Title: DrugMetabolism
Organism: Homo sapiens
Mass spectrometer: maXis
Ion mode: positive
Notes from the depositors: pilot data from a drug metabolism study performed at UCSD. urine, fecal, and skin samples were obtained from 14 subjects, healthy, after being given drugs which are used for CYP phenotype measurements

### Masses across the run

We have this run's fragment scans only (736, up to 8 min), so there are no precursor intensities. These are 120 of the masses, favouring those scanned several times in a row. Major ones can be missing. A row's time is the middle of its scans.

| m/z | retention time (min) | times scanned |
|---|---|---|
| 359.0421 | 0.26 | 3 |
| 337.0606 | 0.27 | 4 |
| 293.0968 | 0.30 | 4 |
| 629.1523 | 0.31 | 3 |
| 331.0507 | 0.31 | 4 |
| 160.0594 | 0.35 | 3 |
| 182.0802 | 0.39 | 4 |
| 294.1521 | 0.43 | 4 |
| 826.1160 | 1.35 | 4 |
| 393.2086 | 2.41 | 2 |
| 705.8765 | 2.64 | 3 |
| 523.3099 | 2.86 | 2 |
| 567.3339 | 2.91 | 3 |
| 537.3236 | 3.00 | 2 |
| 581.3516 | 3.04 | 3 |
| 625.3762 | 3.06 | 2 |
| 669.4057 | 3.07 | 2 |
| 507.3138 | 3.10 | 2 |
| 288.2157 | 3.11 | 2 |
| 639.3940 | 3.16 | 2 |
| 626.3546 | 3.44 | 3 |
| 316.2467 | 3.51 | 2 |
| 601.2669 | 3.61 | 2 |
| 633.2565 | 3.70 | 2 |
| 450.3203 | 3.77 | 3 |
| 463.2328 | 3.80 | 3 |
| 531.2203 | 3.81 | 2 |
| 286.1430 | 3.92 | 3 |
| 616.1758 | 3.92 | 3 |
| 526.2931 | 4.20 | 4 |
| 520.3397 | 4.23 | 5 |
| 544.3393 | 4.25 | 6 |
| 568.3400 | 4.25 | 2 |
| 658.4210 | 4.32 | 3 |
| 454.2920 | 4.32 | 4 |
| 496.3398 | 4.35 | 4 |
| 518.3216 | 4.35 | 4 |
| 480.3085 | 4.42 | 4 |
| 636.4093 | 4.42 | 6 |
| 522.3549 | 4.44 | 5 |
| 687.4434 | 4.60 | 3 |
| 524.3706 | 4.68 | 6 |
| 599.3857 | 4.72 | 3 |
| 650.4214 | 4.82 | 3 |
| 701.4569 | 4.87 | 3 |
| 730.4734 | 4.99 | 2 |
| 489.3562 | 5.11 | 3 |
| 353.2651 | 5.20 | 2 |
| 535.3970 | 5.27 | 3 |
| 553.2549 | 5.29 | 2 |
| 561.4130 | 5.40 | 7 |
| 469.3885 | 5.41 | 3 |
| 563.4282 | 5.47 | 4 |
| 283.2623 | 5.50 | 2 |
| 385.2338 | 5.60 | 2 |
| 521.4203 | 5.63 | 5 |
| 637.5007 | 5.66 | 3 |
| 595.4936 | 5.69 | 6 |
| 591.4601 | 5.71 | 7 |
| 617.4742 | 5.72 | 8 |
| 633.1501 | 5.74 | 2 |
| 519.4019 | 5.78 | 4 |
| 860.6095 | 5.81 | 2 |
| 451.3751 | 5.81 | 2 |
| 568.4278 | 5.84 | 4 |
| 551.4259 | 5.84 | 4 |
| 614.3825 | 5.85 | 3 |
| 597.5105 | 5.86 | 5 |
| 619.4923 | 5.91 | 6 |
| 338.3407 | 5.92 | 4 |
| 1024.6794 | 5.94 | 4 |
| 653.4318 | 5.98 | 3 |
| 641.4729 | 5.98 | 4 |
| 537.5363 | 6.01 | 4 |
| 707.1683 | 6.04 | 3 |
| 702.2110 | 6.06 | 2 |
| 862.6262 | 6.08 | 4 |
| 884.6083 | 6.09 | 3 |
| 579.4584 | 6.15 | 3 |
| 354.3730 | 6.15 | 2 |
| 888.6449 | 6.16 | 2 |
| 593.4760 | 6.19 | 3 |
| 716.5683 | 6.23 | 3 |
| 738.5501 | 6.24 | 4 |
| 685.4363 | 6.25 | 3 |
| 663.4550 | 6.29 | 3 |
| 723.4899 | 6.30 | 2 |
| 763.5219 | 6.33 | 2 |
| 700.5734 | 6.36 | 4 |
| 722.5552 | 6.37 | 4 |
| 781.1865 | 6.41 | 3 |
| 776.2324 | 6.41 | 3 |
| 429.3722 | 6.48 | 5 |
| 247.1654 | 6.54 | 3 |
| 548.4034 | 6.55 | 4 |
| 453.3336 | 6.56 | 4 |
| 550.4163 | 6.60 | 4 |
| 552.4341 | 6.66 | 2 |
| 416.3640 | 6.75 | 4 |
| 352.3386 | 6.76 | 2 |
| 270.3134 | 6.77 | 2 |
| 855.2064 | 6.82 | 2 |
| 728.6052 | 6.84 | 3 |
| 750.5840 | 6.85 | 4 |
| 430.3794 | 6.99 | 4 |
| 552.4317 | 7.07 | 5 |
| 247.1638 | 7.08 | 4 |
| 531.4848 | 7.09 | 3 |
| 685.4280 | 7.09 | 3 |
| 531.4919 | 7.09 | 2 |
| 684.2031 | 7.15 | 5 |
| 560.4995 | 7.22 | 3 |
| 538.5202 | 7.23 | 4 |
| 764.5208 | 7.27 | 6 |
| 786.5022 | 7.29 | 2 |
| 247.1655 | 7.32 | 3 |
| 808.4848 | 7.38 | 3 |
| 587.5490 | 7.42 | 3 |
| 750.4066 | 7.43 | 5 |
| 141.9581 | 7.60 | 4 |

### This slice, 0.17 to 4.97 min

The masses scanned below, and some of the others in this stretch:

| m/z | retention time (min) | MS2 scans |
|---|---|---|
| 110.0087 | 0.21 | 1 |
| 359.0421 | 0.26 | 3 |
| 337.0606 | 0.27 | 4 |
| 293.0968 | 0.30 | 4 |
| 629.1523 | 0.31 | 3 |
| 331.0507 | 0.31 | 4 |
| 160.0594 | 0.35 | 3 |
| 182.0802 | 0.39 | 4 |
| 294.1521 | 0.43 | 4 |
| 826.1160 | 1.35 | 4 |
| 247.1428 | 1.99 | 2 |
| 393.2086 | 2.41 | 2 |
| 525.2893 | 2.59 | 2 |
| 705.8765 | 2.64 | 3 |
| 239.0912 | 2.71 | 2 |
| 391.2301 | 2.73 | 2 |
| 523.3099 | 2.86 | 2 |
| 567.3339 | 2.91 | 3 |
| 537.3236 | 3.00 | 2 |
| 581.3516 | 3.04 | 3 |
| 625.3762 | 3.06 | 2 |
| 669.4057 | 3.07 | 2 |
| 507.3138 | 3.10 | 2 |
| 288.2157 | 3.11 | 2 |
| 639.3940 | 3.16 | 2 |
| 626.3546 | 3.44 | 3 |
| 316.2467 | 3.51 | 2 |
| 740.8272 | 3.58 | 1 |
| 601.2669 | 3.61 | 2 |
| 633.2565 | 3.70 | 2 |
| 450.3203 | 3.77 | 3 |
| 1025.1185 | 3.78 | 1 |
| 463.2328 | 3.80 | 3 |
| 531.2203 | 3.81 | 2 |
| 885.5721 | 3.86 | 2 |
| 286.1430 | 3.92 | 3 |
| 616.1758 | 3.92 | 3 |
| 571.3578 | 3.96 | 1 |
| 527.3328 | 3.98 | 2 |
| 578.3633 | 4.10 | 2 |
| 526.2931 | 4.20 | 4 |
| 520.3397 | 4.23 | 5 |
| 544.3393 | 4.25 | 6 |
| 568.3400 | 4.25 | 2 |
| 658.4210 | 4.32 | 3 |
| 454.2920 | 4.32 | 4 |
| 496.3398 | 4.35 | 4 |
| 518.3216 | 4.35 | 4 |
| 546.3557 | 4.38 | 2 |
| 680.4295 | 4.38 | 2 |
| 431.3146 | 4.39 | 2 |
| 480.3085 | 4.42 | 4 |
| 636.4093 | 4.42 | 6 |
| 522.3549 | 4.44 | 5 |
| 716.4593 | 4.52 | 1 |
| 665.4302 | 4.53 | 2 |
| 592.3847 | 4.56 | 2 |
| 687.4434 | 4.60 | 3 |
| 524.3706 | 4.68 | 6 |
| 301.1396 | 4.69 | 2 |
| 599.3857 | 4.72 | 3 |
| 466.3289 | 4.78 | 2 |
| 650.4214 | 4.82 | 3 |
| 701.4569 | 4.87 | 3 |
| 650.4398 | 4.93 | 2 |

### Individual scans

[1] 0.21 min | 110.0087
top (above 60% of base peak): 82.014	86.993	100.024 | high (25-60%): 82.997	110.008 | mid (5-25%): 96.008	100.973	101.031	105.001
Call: Probably not a sample metabolite as such: magnesium adduct ion, MgC3H4NO2+. (p = 0.79)

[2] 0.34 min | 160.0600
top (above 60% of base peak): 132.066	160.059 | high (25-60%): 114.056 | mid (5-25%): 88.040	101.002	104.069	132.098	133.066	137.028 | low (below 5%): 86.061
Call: C6H10NO4+; most likely C6H9NO4 as [M+H]+. No structure assigned. A better scan would help confirm this. (p = 0.81).
Ranked candidates for C6H9NO4 [M+H]+: methyl 3-formyloxy-2-methyliminopropanoate, CN=C(COC=O)C(=O)OC, p=0.07; 6-methyl-5-oxomorpholine-3-carboxylic acid, CC1OCC(C(=O)O)NC1=O, p=0.07; 3-formyl-1,3-oxazinane-2-carboxylic acid, O=CN1CCCOC1C(=O)O, p=0.04; other, p=0.82
Peak assignments: m/z 160.059 C6H10NO4+ (precursor); m/z 132.066 C5H10NO3+; m/z 86.061 C4H8NO+

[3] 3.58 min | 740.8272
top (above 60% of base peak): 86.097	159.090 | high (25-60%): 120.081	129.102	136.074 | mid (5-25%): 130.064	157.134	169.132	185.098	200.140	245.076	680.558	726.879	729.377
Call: Small ions: 157.134 C8H17N2O+, 130.064 C9H8N+, 120.081 C8H10N+, 86.097 C5H12N+. Possible markers: 130.064 (indole methylene), 120.081 (phenylalanine immonium), 86.097 (leucine or isoleucine immonium). Formula: undetermined. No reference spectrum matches.

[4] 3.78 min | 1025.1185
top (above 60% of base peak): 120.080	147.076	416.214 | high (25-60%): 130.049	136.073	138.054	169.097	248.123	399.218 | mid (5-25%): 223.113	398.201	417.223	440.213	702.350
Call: Small ions: 130.049 C5H8NO3+, 120.080 C8H10N+. Possible markers: 120.080 (phenylalanine immonium). Formula: undetermined. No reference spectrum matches.

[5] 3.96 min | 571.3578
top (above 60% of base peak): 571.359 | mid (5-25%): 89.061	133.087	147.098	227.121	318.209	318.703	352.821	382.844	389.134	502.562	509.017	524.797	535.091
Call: Formula: undetermined. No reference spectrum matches.

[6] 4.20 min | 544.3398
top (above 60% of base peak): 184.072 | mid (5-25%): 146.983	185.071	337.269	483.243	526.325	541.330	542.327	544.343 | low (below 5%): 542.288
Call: A weak lead: LPC 20:4, C28H50NO7P, [M+H]+. A better scan would help confirm this. (p = 0.53).
Peak assignments: m/z 544.343 C28H51NO7P+ (precursor); m/z 526.325 C28H49NO6P+; m/z 184.072 C5H15NO4P+; m/z 146.983 C4H4O4P+

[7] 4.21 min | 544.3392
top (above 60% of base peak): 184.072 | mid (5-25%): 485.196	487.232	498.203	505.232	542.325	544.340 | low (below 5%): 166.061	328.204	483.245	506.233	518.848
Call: A weak lead: LPC 20:4, C28H50NO7P, [M+H]+. (p = 0.58).
Peak assignments: m/z 544.340 C28H51NO7P+ (precursor); m/z 328.204 C17H31NO3P+; m/z 184.072 C5H15NO4P+; m/z 166.061 C5H13NO3P+

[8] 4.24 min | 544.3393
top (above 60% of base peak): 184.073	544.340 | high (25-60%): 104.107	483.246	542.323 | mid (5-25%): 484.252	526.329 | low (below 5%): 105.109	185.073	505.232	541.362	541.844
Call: Likely the lipid LPC 20:4 (C28H50NO7P, [M+H]+). (p = 0.71).
Peak assignments: m/z 544.340 C28H51NO7P+ (precursor); m/z 526.329 C28H49NO6P+; m/z 184.073 C5H15NO4P+; m/z 104.107 C5H14NO+

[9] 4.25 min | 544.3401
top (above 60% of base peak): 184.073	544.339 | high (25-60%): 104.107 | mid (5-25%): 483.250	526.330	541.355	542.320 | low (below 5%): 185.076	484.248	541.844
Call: Likely the lipid LPC 20:4 (C28H50NO7P, [M+H]+). (p = 0.71).
Peak assignments: m/z 544.339 C28H51NO7P+ (precursor); m/z 526.330 C28H49NO6P+; m/z 184.073 C5H15NO4P+; m/z 104.107 C5H14NO+

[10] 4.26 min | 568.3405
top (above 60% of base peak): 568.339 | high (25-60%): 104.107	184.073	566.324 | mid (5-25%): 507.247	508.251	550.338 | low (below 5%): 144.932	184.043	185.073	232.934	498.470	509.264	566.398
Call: A weak lead: LPC 22:6, C30H50NO7P, [M+H]+. (p = 0.66).
Peak assignments: m/z 568.339 C30H51NO7P+ (precursor); m/z 509.264 C27H42O7P+; m/z 184.073 C5H15NO4P+; m/z 104.107 C5H14NO+

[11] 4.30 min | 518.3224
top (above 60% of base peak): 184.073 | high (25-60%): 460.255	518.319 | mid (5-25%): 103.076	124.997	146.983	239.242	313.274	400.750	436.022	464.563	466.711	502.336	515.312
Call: A weak lead: LPC 18:3, C26H48NO7P, [M+H]+. (p = 0.58).
Peak assignments: m/z 518.319 C26H49NO7P+ (precursor); m/z 460.255 C23H41O7P+•; m/z 313.274 C19H37O3+; m/z 184.073 C5H15NO4P+; m/z 146.983 C4H4O4P+; m/z 103.076 C5H11O2+

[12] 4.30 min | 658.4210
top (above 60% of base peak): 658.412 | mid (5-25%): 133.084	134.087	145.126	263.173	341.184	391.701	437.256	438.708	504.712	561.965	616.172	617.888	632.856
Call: Formula: undetermined. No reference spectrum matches.

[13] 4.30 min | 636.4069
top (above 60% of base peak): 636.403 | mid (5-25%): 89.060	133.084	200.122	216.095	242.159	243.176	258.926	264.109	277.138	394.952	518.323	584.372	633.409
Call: Small ions: 89.060 C4H9O2+. Possible markers: 89.060 (polyethylene glycol unit). Formula: undetermined. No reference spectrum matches.

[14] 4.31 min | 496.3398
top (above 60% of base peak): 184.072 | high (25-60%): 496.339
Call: Composition C24H51NO7P+; not identified further. A better scan would help confirm this. (p = 0.95).
Peak assignments: m/z 496.339 C24H51NO7P+ (precursor); m/z 184.072 C5H15NO4P+

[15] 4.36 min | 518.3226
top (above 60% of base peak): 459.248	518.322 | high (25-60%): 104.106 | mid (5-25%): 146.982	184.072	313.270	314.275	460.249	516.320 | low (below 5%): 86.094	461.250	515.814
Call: A weak lead: LPC 16:0, C24H50NO7P, [M+Na]+. (p = 0.58).
Peak assignments: m/z 459.248 C21H41NaO7P+; m/z 146.982 C2H5NaO4P+; m/z 104.106 C5H14NO+

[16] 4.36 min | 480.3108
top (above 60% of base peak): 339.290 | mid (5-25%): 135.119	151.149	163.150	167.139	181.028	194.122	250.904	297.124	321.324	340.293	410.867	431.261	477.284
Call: Composition C23H47NO7P+; not identified further. A better scan would help confirm this. (p = 0.95).
Peak assignments: m/z 339.290 C21H39O3+

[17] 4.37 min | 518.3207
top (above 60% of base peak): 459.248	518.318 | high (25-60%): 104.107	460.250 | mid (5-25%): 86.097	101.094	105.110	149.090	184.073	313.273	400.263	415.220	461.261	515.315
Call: Likely the lipid LPC 16:0 (C24H50NO7P, [M+Na]+). (p = 0.89).
Peak assignments: m/z 461.261 C21H43NaO7P+; m/z 459.248 C21H41NaO7P+; m/z 415.220 C19H37NaO6P+; m/z 313.273 C19H37O3+; m/z 104.107 C5H14NO+; m/z 86.097 C5H12N+

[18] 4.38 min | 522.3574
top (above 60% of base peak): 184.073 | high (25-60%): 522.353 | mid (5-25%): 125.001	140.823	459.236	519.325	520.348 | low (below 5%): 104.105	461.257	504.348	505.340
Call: Composition C26H53NO7P+; not identified further. A better scan would help confirm this. (p = 0.95).
Peak assignments: m/z 522.353 C26H53NO7P+ (precursor); m/z 184.073 C5H15NO4P+; m/z 104.105 C5H14NO+

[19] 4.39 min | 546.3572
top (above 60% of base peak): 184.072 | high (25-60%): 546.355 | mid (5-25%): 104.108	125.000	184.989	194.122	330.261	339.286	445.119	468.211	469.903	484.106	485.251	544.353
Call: Best ion formula, uncertain: C28H53NO7P+. (p = 0.56).
Peak assignments: m/z 339.286 C21H39O3+; m/z 330.261 C18H36NO4+; m/z 184.072 C5H15NO4P+; m/z 125.000 C2H6O4P+

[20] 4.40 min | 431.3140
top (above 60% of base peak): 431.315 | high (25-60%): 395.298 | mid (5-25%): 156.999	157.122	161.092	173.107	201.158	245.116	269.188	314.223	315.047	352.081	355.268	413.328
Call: Best ion formula, uncertain: C27H43O4+.

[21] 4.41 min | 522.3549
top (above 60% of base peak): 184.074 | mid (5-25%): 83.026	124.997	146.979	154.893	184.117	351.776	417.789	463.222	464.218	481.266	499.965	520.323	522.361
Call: Best ion formula, uncertain: C26H53NO7P+. (p = 0.80)

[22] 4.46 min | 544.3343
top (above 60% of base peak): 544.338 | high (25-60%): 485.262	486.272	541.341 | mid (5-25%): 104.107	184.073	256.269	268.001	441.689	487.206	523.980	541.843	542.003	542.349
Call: A weak lead: LPC 18:1, C26H52NO7P, [M+Na]+.

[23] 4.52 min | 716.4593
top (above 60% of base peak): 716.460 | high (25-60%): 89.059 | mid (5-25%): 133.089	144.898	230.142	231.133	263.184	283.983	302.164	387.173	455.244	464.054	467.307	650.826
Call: Small ions: 89.059 C4H9O2+. Possible markers: 89.059 (polyethylene glycol unit). Formula: undetermined. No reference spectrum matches.

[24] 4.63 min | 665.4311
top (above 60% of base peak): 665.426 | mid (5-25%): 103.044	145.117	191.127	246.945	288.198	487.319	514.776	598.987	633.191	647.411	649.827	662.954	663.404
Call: Formula: undetermined. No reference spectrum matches.

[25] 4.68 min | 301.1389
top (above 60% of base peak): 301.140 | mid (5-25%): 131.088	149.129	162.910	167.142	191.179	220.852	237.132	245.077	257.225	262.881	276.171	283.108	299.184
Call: Best ion formula, uncertain: C16H22NaO4+. A better scan would help confirm this.

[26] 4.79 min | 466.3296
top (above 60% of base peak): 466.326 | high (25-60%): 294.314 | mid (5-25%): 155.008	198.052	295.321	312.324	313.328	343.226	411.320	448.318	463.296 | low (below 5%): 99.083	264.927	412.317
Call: Best ion formula, uncertain: C23H49NO6P+. (p = 0.84).
Peak assignments: m/z 466.326 C23H49NO6P+ (precursor); m/z 448.318 C23H47NO5P+; m/z 412.317 C20H47NO5P+; m/z 411.320 C21H48O5P+; m/z 312.324 C20H42NO+; m/z 294.314 C20H40N+; m/z 198.052 C5H13NO5P+

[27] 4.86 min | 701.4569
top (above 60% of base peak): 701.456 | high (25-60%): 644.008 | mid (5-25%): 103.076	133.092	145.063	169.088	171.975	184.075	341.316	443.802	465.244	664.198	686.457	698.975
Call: Small ions: 103.076 C5H11O2+. Formula: undetermined. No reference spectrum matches.

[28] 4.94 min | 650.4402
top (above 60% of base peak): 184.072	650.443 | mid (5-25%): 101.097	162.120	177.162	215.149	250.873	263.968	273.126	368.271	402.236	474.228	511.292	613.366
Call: Small ions: 101.097 C6H13O+. Formula: undetermined. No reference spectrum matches.

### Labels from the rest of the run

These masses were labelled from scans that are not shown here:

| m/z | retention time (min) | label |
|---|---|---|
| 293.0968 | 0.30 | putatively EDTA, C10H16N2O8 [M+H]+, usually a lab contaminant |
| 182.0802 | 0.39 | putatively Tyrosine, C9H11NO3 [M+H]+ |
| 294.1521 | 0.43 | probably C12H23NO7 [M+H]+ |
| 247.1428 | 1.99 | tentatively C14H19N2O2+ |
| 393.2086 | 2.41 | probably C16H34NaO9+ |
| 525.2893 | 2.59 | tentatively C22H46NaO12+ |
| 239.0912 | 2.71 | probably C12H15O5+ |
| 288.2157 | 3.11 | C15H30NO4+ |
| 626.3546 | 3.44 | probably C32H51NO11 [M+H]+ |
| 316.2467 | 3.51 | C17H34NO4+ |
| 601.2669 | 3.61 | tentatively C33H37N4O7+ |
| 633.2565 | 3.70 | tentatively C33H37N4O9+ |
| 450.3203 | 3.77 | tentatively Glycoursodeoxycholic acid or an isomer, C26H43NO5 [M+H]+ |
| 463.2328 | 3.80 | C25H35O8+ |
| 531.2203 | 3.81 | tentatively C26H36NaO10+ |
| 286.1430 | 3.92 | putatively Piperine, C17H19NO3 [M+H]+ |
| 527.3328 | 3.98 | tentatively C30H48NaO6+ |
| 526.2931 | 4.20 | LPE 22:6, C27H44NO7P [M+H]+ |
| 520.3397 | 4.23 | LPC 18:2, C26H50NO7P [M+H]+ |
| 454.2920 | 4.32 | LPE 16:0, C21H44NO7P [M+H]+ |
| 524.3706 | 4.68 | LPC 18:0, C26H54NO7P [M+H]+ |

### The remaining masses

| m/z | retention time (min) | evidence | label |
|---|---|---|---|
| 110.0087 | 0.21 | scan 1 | probably a magnesium adduct ion |
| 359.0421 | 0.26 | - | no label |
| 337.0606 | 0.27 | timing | probably [M+2Na-H]+ of the molecule that gives 293.0968 (putatively EDTA), usually a lab contaminant |
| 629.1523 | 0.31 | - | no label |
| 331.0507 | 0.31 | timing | probably [M+K]+ of the molecule that gives 293.0968 (putatively EDTA), usually a lab contaminant |
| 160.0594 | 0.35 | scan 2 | probably C6H9NO4 [M+H]+ |
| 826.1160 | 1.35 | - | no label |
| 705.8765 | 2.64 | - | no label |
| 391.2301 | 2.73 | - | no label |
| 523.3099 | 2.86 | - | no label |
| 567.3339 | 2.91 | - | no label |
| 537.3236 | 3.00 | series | probably a PEG-type polymer or detergent, one of a series 44.026 Da apart in neutral mass |
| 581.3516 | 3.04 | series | probably a PEG-type polymer or detergent, one of a series 44.026 Da apart in neutral mass |
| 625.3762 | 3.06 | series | probably a PEG-type polymer or detergent, one of a series 44.026 Da apart in neutral mass |
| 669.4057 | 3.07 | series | probably a PEG-type polymer or detergent, one of a series 44.026 Da apart in neutral mass |
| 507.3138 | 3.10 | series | probably a PEG-type polymer or detergent, one of a series 44.026 Da apart in neutral mass |
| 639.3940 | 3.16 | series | probably a PEG-type polymer or detergent, one of a series 44.026 Da apart in neutral mass |
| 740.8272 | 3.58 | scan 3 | no label |
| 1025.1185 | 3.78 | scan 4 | no label |
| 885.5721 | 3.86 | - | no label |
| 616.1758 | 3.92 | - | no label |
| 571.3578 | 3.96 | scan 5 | no label |
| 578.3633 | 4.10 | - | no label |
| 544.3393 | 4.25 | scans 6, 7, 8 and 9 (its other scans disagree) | likely LPC 20:4, C28H50NO7P [M+H]+ |
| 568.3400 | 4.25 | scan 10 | tentatively LPC 22:6, C30H50NO7P [M+H]+ |
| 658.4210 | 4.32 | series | probably a PEG-type polymer or detergent, one of a series 44.026 Da apart in neutral mass |
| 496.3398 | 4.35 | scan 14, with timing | probably [M+H]+ of the molecule that gives 518.3216 (likely LPC 16:0) |
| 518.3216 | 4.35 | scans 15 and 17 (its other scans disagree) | likely LPC 16:0, C24H50NO7P [M+Na]+ |
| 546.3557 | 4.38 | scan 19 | tentatively C28H53NO7P+ |
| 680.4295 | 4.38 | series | probably a PEG-type polymer or detergent, one of a series 44.026 Da apart in neutral mass |
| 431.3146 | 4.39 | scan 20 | tentatively C27H43O4+ |
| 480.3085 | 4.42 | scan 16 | probably C23H47NO7P+ |
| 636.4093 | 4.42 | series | probably a PEG-type polymer or detergent, one of a series 44.026 Da apart in neutral mass |
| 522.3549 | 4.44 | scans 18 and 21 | probably C26H53NO7P+ |
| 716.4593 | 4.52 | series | probably a PEG-type polymer or detergent, one of a series 44.026 Da apart in neutral mass |
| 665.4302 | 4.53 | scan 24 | no label |
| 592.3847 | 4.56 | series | probably a PEG-type polymer or detergent, one of a series 44.026 Da apart in neutral mass |
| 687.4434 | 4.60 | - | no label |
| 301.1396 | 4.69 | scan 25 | tentatively C16H22NaO4+ |
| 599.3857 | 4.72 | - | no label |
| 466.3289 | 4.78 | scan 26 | tentatively C23H49NO6P+ |
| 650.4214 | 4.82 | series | probably a PEG-type polymer or detergent, one of a series 44.026 Da apart in neutral mass |
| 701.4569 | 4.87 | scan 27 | no label |
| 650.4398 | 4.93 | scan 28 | no label |

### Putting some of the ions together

- At 0.30 min, 3 masses probably come from one molecule, putatively EDTA (C10H16N2O8), usually a lab contaminant: 293.0968 [M+H]+, 331.0507 [M+K]+ and 337.0606 [M+2Na-H]+.
- At 4.35 min, 2 masses probably come from one molecule, likely LPC 16:0 (C24H50NO7P): 518.3216 [M+Na]+ and 496.3398 [M+H]+.